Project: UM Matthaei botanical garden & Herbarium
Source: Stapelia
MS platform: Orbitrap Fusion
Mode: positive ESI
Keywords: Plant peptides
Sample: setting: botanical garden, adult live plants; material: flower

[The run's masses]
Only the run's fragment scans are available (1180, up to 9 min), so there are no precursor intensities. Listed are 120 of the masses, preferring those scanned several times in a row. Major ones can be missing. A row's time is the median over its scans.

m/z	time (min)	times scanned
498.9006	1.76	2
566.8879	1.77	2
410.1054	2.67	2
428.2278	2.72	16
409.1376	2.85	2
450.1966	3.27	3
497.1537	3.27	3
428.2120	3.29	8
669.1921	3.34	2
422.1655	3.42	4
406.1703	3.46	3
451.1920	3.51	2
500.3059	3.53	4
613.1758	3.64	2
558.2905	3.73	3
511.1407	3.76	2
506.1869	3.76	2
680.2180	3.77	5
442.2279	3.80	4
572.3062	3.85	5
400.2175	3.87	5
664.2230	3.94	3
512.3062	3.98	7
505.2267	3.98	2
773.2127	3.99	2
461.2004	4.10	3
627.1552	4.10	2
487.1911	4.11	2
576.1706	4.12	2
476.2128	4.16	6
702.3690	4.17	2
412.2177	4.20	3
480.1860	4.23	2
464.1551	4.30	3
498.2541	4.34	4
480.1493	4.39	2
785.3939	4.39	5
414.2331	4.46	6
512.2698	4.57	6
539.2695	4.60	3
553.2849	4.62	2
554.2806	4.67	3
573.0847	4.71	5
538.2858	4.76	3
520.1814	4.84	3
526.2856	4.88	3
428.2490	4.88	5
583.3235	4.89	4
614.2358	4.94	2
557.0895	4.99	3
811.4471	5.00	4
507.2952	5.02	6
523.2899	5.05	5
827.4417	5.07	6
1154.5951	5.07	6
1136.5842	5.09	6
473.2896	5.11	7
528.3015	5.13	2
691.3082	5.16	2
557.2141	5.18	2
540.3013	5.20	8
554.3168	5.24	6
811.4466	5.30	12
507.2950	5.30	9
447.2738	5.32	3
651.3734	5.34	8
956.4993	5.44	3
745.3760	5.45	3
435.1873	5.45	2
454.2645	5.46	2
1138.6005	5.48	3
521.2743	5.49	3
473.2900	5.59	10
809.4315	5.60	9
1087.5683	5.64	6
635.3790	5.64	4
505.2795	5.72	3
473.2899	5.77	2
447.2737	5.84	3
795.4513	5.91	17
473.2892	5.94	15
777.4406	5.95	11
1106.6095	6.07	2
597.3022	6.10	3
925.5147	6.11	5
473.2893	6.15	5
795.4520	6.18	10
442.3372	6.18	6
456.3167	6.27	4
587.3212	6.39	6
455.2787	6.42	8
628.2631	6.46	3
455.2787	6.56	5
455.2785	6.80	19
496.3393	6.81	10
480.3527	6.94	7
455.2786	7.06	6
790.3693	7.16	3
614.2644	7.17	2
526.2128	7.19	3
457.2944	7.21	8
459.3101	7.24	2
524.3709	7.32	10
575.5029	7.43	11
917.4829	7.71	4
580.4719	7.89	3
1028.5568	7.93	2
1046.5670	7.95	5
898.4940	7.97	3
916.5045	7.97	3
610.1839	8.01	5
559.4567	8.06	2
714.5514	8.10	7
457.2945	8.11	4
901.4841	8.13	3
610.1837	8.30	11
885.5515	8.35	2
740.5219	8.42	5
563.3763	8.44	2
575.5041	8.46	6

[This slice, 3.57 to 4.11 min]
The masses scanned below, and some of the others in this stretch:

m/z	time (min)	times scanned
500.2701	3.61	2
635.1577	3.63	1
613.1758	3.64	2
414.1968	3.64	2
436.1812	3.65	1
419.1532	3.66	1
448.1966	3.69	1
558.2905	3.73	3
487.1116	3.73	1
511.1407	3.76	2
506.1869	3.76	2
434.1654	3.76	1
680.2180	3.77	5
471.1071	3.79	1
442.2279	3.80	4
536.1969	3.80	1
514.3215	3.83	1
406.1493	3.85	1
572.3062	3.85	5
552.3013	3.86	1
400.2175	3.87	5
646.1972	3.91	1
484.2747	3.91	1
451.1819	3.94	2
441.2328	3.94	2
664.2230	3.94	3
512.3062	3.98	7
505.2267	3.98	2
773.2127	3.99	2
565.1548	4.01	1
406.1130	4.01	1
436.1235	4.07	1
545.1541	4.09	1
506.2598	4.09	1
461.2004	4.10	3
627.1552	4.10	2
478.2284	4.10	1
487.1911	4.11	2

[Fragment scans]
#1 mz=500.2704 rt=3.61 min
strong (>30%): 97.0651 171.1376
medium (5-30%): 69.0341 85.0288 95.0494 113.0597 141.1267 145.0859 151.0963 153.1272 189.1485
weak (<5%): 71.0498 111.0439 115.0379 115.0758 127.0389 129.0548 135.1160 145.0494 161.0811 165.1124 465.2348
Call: C21H42NO12+; most likely C21H38O12 as [M+NH4]+. No structure assigned.
Peak formulas, by exact mass: 189.1485 C10H21O3+; 171.1376 C10H19O2+; 153.1272 C10H17O+; 151.0963 C6H15O4+; 145.0859 C7H13O3+; 145.0494 C6H9O4+; 141.1267 C9H17O+; 113.0597 C6H9O2+; 111.0439 C6H7O2+; 97.0651 C6H9O+; 95.0494 C6H7O+; 85.0288 C4H5O2+; 69.0341 C4H5O+

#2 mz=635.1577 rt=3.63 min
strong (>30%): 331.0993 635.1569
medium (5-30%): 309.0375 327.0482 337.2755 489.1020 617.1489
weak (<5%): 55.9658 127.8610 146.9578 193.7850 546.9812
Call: C27H32NaO16+; most likely C27H32O16 as [M+Na]+. No structure assigned.
Peak formulas, by exact mass: 635.1569 C27H32NaO16+ precursor; 617.1489 C27H30NaO15+ loss of H2O; 489.1020 C21H22NaO12+; 331.0993 C12H20NaO9+; 327.0482 C15H12NaO7+; 309.0375 C15H10NaO6+

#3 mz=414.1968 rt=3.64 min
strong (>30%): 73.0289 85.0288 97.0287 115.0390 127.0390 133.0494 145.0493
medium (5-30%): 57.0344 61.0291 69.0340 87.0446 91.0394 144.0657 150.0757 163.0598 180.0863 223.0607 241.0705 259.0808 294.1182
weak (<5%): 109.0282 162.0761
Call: C16H32NO11+; most likely C16H28O11 as [M+NH4]+. No structure assigned. Class: Fatty Acyls.
Chance of each structure for C16H28O11 [M+NH4]+: CC(C)CC(=O)OC1OC(COC2OCC(O)C(O)C2O)C(O)C(O)C1O (in silico) (0.13); CCC(C)C(=O)OC1OC(COC2OCC(O)C(O)C2O)C(O)C(O)C1O (0.06); not listed (0.81)
Peak formulas, by exact mass: 294.1182 C11H20NO8+; 223.0607 C11H11O5+; 180.0863 C6H14NO5+; 163.0598 C6H11O5+; 162.0761 C6H12NO4+; 150.0757 C5H12NO4+; 145.0493 C6H9O4+; 133.0494 C5H9O4+; 127.0390 C6H7O3+; 115.0390 C5H7O3+; 109.0282 C6H5O2+; 97.0287 C5H5O2+; 91.0394 C3H7O3+; 87.0446 C4H7O2+; 85.0288 C4H5O2+; 73.0289 C3H5O2+; 69.0340 C4H5O+; 61.0291 C2H5O2+; 57.0344 C3H5O+

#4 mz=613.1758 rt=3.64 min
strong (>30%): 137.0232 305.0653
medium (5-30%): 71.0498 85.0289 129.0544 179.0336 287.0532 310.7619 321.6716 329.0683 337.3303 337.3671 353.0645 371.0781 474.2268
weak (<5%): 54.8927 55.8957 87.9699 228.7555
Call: Comes out with scan 2, and together they fit one molecule, C27H32O16, as [M+Na]+ there and [M+H]+ here. The ion is then C27H33O16+.
Chance of each structure for C27H32O16 [M+H]+: CC1OC(OCC2OC(OC3=C(c4ccc(O)c(O)c4)Oc4cc(O)cc(O)c4C3O)C(O)C(O)C2O)C(O)C(O)C1O (0.06); CC1OC(OCC2OC(OC3=Cc4c(O)cc(O)cc4OC3c3cc(O)c(O)c(O)c3)C(O)C(O)C2O)C(O)C(O)C1O (0.04); not listed (0.90)
Peak formulas, by exact mass: 371.0781 C19H15O8+; 305.0653 C15H13O7+; 179.0336 C9H7O4+; 137.0232 C7H5O3+; 129.0544 C6H9O3+; 85.0289 C4H5O2+; 71.0498 C4H7O+

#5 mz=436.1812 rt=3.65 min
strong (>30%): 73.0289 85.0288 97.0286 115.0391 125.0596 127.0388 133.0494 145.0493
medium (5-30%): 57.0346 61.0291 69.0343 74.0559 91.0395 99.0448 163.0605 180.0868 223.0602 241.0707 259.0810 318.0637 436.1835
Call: C18H30NO11+; most likely C18H26O11 as [M+NH4]+. No structure assigned.
Peak formulas, by exact mass: 436.1835 C18H30NO11+ precursor; 259.0810 C11H15O7+; 241.0707 C11H13O6+; 223.0602 C11H11O5+; 180.0868 C6H14NO5+; 163.0605 C6H11O5+; 145.0493 C6H9O4+; 133.0494 C5H9O4+; 127.0388 C6H7O3+; 125.0596 C7H9O2+; 115.0391 C5H7O3+; 99.0448 C5H7O2+; 97.0286 C5H5O2+; 91.0395 C3H7O3+; 85.0288 C4H5O2+; 73.0289 C3H5O2+; 69.0343 C4H5O+; 61.0291 C2H5O2+

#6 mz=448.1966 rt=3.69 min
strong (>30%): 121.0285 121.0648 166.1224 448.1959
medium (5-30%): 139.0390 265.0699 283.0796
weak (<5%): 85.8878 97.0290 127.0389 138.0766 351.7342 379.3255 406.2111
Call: Tentatively COc1cc2c(cc1O)C(Cc1ccc(OC3OC(CO)C(O)C(O)C3O)cc1)NCC2 or a related isomer (C23H29NO8, [M+H]+). Class: Isoquinolines and derivatives. This scan alone may not settle the call.
Peak formulas, by exact mass: 448.1959 C23H30NO8+ precursor; 265.0699 C13H13O6+; 166.1224 C10H16NO+; 139.0390 C7H7O3+; 127.0389 C6H7O3+; 121.0648 C8H9O+; 121.0285 C7H5O2+

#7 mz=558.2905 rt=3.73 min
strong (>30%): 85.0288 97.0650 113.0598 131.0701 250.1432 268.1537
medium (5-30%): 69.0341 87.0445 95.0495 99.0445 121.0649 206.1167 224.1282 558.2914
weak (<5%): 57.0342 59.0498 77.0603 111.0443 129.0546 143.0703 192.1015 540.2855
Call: The ion is C27H44NO11+.
Peak formulas, by exact mass: 558.2914 C27H44NO11+ precursor; 268.1537 C14H22NO4+; 250.1432 C14H20NO3+; 224.1282 C12H18NO3+; 206.1167 C12H16NO2+; 131.0701 C6H11O3+; 121.0649 C8H9O+; 113.0598 C6H9O2+; 99.0445 C5H7O2+; 97.0650 C6H9O+; 95.0495 C6H7O+; 87.0445 C4H7O2+; 85.0288 C4H5O2+; 69.0341 C4H5O+; 59.0498 C3H7O+

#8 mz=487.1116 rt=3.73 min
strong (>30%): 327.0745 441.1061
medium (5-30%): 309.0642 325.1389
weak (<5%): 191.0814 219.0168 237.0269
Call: Reads as metal adduct ion.

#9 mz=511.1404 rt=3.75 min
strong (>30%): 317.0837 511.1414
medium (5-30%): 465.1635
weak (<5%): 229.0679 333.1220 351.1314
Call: Tentative composition C21H28NaO13+. This scan alone may not settle the call.
Chance of each structure for C21H28O13 [M+Na]+: COc1cc(C=CC(=O)OC2OC(COC3OCC(O)C(O)C3O)C(O)C(O)C2O)ccc1O (0.08); COc1cc(C=CC(=O)O)ccc1OC1OC(CO)C(O)C(O)C1OC1OCC(O)(CO)C1O (0.04); not listed (0.88)
Peak formulas, by exact mass: 511.1414 C21H28NaO13+ precursor; 317.0837 C11H18NaO9+

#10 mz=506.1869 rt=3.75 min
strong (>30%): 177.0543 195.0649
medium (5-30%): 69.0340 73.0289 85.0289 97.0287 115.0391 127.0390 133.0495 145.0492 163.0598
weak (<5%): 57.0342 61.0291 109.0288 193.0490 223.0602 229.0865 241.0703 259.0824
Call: Likely COc1cc(C=CC(=O)O)ccc1OC1OC(CO)C(O)C(O)C1OC1OCC(O)(CO)C1O or a close isomer (C21H28O13, [M+NH4]+).
Chance of each structure for C21H28O13 [M+NH4]+: COc1cc(C=CC(=O)O)ccc1OC1OC(CO)C(O)C(O)C1OC1OCC(O)(CO)C1O (0.19); not listed (0.81)
Peak formulas, by exact mass: 241.0703 C11H13O6+; 195.0649 C10H11O4+; 177.0543 C10H9O3+; 163.0598 C6H11O5+; 145.0492 C6H9O4+; 133.0495 C5H9O4+; 127.0390 C6H7O3+; 115.0391 C5H7O3+; 97.0287 C5H5O2+; 85.0289 C4H5O2+; 73.0289 C3H5O2+; 69.0340 C4H5O+

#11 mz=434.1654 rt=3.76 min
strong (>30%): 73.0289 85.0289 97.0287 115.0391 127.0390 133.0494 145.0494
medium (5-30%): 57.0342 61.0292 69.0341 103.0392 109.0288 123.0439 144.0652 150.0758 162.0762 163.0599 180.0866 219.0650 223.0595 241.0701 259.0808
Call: C18H28NO11+; most likely C18H24O11 as [M+NH4]+. No structure assigned. Class: Organooxygen compounds.
Chance of each structure for C18H24O11 [M+NH4]+: O=C(OC1OC(COC2OCC(O)C(O)C2O)C(O)C(O)C1O)c1ccccc1 (0.49); Paeonicluside, O=Cc1ccccc1OC1OC(COC2OCC(O)C(O)C2O)C(O)C(O)C1O (0.07); not listed (0.44)
Peak formulas, by exact mass: 259.0808 C11H15O7+; 241.0701 C11H13O6+; 223.0595 C11H11O5+; 219.0650 C12H11O4+; 180.0866 C6H14NO5+; 163.0599 C6H11O5+; 162.0762 C6H12NO4+; 150.0758 C5H12NO4+; 145.0494 C6H9O4+; 133.0494 C5H9O4+; 127.0390 C6H7O3+; 123.0439 C7H7O2+; 115.0391 C5H7O3+; 109.0288 C6H5O2+; 103.0392 C4H7O3+; 97.0287 C5H5O2+; 85.0289 C4H5O2+; 73.0289 C3H5O2+; 69.0341 C4H5O+; 61.0292 C2H5O2+; 57.0342 C3H5O+

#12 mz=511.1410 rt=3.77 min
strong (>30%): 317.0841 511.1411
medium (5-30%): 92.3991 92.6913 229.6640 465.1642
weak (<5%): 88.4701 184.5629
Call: Comes out with scan 10, and together they fit one molecule, C21H28O13, as [M+NH4]+ there and [M+Na]+ here. So this ion is probably C21H28NaO13+.
Chance of each structure for C21H28O13 [M+Na]+: COc1cc(C=CC(=O)OC2OC(COC3OCC(O)C(O)C3O)C(O)C(O)C2O)ccc1O (0.08); COc1cc(C=CC(=O)O)ccc1OC1OC(CO)C(O)C(O)C1OC1OCC(O)(CO)C1O (0.04); not listed (0.88)
Peak formulas, by exact mass: 511.1411 C21H28NaO13+ precursor; 317.0841 C11H18NaO9+

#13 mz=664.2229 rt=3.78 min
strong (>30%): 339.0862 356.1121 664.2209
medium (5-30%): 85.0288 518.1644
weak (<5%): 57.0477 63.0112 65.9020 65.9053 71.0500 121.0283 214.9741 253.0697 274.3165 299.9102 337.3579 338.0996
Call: C31H38NO15+; most likely C31H37NO15 as [M+H]+. No structure assigned. Class: Flavonoids.
Peak formulas, by exact mass: 664.2209 C31H38NO15+ precursor; 518.1644 C25H28NO11+; 356.1121 C19H18NO6+; 339.0862 C19H15O6+; 121.0283 C7H5O2+; 85.0288 C4H5O2+

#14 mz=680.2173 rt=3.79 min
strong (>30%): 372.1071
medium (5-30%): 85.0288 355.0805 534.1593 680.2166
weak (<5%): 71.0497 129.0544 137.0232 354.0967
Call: C31H38NO16+; most likely C31H37NO16 as [M+H]+. No structure assigned. Class: Flavonoids.
Chance of each structure for C31H37NO16 [M+H]+: CC1OC(OC2C(Oc3c(-c4ccc(O)c(O)c4)oc4c(C5CCCN5)c(O)cc(O)c4c3=O)OC(CO)C(O)C2O)C(O)C(O)C1O (in silico) (0.15); CC1OC(OCC2OC(Oc3c(-c4ccc(O)c(O)c4)oc4c(C5CCCN5)c(O)cc(O)c4c3=O)C(O)C(O)C2O)C(O)C(O)C1O (in silico) (0.07); not listed (0.78)
Peak formulas, by exact mass: 680.2166 C31H38NO16+ precursor; 534.1593 C25H28NO12+; 372.1071 C19H18NO7+; 355.0805 C19H15O7+; 85.0288 C4H5O2+; 71.0497 C4H7O+

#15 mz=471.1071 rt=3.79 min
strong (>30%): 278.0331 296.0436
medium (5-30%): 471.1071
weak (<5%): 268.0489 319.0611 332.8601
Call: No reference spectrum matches. Ranked ion formulas (unconfirmed): C19H23N2O10S+, score 0.57. Under C19H23N2O10S+: peaks explained: 296.0436 C9H14NO8S+, 278.0331 C9H12NO7S+.

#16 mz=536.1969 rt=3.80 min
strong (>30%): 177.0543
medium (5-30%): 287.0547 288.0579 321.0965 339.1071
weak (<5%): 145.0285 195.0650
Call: C22H34NO14+; most likely C22H30O14 as [M+NH4]+. No structure assigned. Class: Cinnamic acids and derivatives.
Chance of each structure for C22H30O14 [M+NH4]+: Sibiricose A5, COc1cc(C=CC(=O)OC2C(O)C(CO)OC2(CO)OC2OC(CO)C(O)C(O)C2O)ccc1O (0.13); COc1cc(C=CC(=O)OCC2OC(CO)(OC3OC(CO)C(O)C(O)C3O)C(O)C2O)ccc1O (0.06); Arillatose B, COc1cc(C=CC(=O)OCC2OC(OC3(CO)OC(CO)C(O)C3O)C(O)C(O)C2O)ccc1O (0.06); not listed (0.75)
Peak formulas, by exact mass: 339.1071 C16H19O8+; 287.0547 C15H11O6+; 177.0543 C10H9O3+

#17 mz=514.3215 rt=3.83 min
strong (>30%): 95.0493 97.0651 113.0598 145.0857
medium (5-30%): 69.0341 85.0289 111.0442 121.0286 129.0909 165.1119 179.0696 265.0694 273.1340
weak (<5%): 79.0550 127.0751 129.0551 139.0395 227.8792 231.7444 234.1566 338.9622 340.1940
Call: Tentative composition C23H48NO11+.
Peak formulas, by exact mass: 273.1340 C13H21O6+; 179.0696 C10H11O3+; 165.1119 C7H17O4+; 145.0857 C7H13O3+; 139.0395 C7H7O3+; 129.0909 C7H13O2+; 129.0551 C6H9O3+; 127.0751 C7H11O2+; 121.0286 C7H5O2+; 113.0598 C6H9O2+; 111.0442 C6H7O2+; 97.0651 C6H9O+; 95.0493 C6H7O+; 85.0289 C4H5O2+; 79.0550 C6H7+; 69.0341 C4H5O+

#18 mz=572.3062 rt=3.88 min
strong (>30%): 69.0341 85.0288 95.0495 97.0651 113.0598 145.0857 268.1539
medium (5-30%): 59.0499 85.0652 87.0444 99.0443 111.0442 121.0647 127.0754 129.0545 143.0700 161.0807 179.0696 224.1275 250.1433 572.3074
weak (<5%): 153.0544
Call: Tentative composition C28H46NO11+.
Peak formulas, by exact mass: 572.3074 C28H46NO11+ precursor; 268.1539 C14H22NO4+; 250.1433 C14H20NO3+; 224.1275 C12H18NO3+; 179.0696 C10H11O3+; 161.0807 C7H13O4+; 153.0544 C8H9O3+; 145.0857 C7H13O3+; 143.0700 C7H11O3+; 129.0545 C6H9O3+; 127.0754 C7H11O2+; 121.0647 C8H9O+; 113.0598 C6H9O2+; 111.0442 C6H7O2+; 99.0443 C5H7O2+; 97.0651 C6H9O+; 95.0495 C6H7O+; 87.0444 C4H7O2+; 85.0652 C5H9O+; 85.0288 C4H5O2+; 69.0341 C4H5O+; 59.0499 C3H7O+

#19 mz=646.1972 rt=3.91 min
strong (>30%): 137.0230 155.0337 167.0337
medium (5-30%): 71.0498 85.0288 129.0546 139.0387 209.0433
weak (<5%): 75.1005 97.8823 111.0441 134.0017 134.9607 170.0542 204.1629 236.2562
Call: C27H36NO17+; most likely C27H32O17 as [M+NH4]+. No structure assigned.
Peak formulas, by exact mass: 167.0337 C8H7O4+; 155.0337 C7H7O4+; 139.0387 C7H7O3+; 137.0230 C7H5O3+; 129.0546 C6H9O3+; 111.0441 C6H7O2+; 85.0288 C4H5O2+; 71.0498 C4H7O+

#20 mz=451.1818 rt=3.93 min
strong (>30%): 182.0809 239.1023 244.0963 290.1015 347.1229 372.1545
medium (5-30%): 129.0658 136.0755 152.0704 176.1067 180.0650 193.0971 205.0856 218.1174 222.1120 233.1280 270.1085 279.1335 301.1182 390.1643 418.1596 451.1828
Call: Likely calcium adduct ion: CaC13H35N2O12+.

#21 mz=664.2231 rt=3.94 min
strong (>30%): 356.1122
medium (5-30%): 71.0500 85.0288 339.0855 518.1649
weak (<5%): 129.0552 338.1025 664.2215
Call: C31H38NO15+; most likely C31H37NO15 as [M+H]+. No structure assigned. Class: Flavonoids.
Peak formulas, by exact mass: 664.2215 C31H38NO15+ precursor; 518.1649 C25H28NO11+; 356.1122 C19H18NO6+; 339.0855 C19H15O6+; 338.1025 C19H16NO5+; 85.0288 C4H5O2+; 71.0500 C4H7O+

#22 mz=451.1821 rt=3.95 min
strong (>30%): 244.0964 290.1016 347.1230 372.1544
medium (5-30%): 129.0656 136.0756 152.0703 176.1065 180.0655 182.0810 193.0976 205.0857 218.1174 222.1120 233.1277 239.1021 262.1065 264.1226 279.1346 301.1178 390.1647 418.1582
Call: Likely calcium adduct ion: CaC13H35N2O12+.

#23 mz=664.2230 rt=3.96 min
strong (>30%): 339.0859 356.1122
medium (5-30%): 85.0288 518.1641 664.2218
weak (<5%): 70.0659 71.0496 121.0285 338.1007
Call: C31H38NO15+; most likely C31H37NO15 as [M+H]+. No structure assigned. Class: Flavonoids.
Peak formulas, by exact mass: 664.2218 C31H38NO15+ precursor; 356.1122 C19H18NO6+; 339.0859 C19H15O6+; 85.0288 C4H5O2+

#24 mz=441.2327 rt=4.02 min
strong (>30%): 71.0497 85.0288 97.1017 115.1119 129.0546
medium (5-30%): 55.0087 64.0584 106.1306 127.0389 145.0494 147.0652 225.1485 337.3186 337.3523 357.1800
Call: Tentative composition C19H37O11+.
Peak formulas, by exact mass: 225.1485 C13H21O3+; 147.0652 C6H11O4+; 145.0494 C6H9O4+; 129.0546 C6H9O3+; 127.0389 C6H7O3+; 115.1119 C7H15O+; 97.1017 C7H13+; 85.0288 C4H5O2+; 71.0497 C4H7O+

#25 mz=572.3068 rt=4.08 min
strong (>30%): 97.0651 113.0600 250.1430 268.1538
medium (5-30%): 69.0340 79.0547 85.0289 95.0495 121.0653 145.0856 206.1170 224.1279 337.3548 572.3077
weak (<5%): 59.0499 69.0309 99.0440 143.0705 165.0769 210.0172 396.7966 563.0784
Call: Tentative composition C28H46NO11+.
Peak formulas, by exact mass: 572.3077 C28H46NO11+ precursor; 268.1538 C14H22NO4+; 250.1430 C14H20NO3+; 224.1279 C12H18NO3+; 206.1170 C12H16NO2+; 145.0856 C7H13O3+; 143.0705 C7H11O3+; 121.0653 C8H9O+; 113.0600 C6H9O2+; 99.0440 C5H7O2+; 97.0651 C6H9O+; 95.0495 C6H7O+; 85.0289 C4H5O2+; 79.0547 C6H7+; 69.0340 C4H5O+; 59.0499 C3H7O+

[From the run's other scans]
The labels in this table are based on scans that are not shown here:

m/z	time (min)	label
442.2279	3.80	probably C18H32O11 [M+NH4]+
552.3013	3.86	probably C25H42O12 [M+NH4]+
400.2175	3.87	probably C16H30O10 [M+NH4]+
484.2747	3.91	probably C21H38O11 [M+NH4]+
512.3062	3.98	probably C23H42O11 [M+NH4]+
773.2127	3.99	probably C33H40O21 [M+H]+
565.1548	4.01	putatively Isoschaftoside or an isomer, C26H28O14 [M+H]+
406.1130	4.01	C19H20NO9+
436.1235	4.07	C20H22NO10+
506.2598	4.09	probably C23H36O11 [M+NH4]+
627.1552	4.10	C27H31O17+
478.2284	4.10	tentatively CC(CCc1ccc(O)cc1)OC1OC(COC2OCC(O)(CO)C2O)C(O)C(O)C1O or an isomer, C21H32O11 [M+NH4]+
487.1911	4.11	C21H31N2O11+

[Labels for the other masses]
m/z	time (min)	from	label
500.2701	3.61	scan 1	probably C21H38O12 [M+NH4]+
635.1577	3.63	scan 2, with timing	probably [M+Na]+ of the molecule that gives 613.1758 (C27H32O16)
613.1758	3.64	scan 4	probably C27H32O16 [M+H]+
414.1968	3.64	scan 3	probably C16H28O11 [M+NH4]+
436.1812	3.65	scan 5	probably C18H26O11 [M+NH4]+
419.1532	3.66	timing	probably [M+Na]+ of the molecule that gives 414.1968 (C16H28O11)
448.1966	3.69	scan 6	tentatively COc1cc2c(cc1O)C(Cc1ccc(OC3OC(CO)C(O)C(O)C3O)cc1)NCC2 or an isomer, C23H29NO8 [M+H]+
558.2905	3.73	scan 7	C27H44NO11+
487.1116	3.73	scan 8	probably a metal adduct ion
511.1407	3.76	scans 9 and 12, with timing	probably [M+Na]+ of the molecule that gives 506.1869 (C21H28O13)
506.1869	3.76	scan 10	likely COc1cc(C=CC(=O)O)ccc1OC1OC(CO)C(O)C(O)C1OC1OCC(O)(CO)C1O or an isomer, C21H28O13 [M+NH4]+
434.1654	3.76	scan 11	probably C18H24O11 [M+NH4]+
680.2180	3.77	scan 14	probably C31H37NO16 [M+H]+
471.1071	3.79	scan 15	not assigned
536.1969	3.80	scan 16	probably C22H30O14 [M+NH4]+
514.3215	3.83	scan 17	tentatively C23H48NO11+
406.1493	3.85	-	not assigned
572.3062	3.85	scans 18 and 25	tentatively C28H46NO11+
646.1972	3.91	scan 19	probably C27H32O17 [M+NH4]+
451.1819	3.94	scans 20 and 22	probably a calcium adduct ion
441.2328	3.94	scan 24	tentatively C19H37O11+
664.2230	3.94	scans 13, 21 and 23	probably C31H37NO15 [M+H]+
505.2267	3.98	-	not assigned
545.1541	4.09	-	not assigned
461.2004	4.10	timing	probably [M+H]+ of the molecule that gives 478.2284 (C21H32O11)

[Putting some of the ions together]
- At 3.64 min, 2 masses probably come from one molecule, C27H32O16: 613.1758 [M+H]+ and 635.1577 [M+Na]+.
- At 3.64 min, 2 masses probably come from one molecule, C16H28O11: 414.1968 [M+NH4]+ and 419.1532 [M+Na]+.
- At 3.76 min, 2 masses probably come from one molecule, likely COc1cc(C=CC(=O)O)ccc1OC1OC(CO)C(O)C(O)C1OC1OCC(O)(CO)C1O or an isomer (C21H28O13): 506.1869 [M+NH4]+ and 511.1407 [M+Na]+.
- At 4.10 min, 2 masses probably come from one molecule, tentatively CC(CCc1ccc(O)cc1)OC1OC(COC2OCC(O)(CO)C2O)C(O)C(O)C1O or an isomer (C21H32O11): 478.2284 [M+NH4]+ and 461.2004 [M+H]+.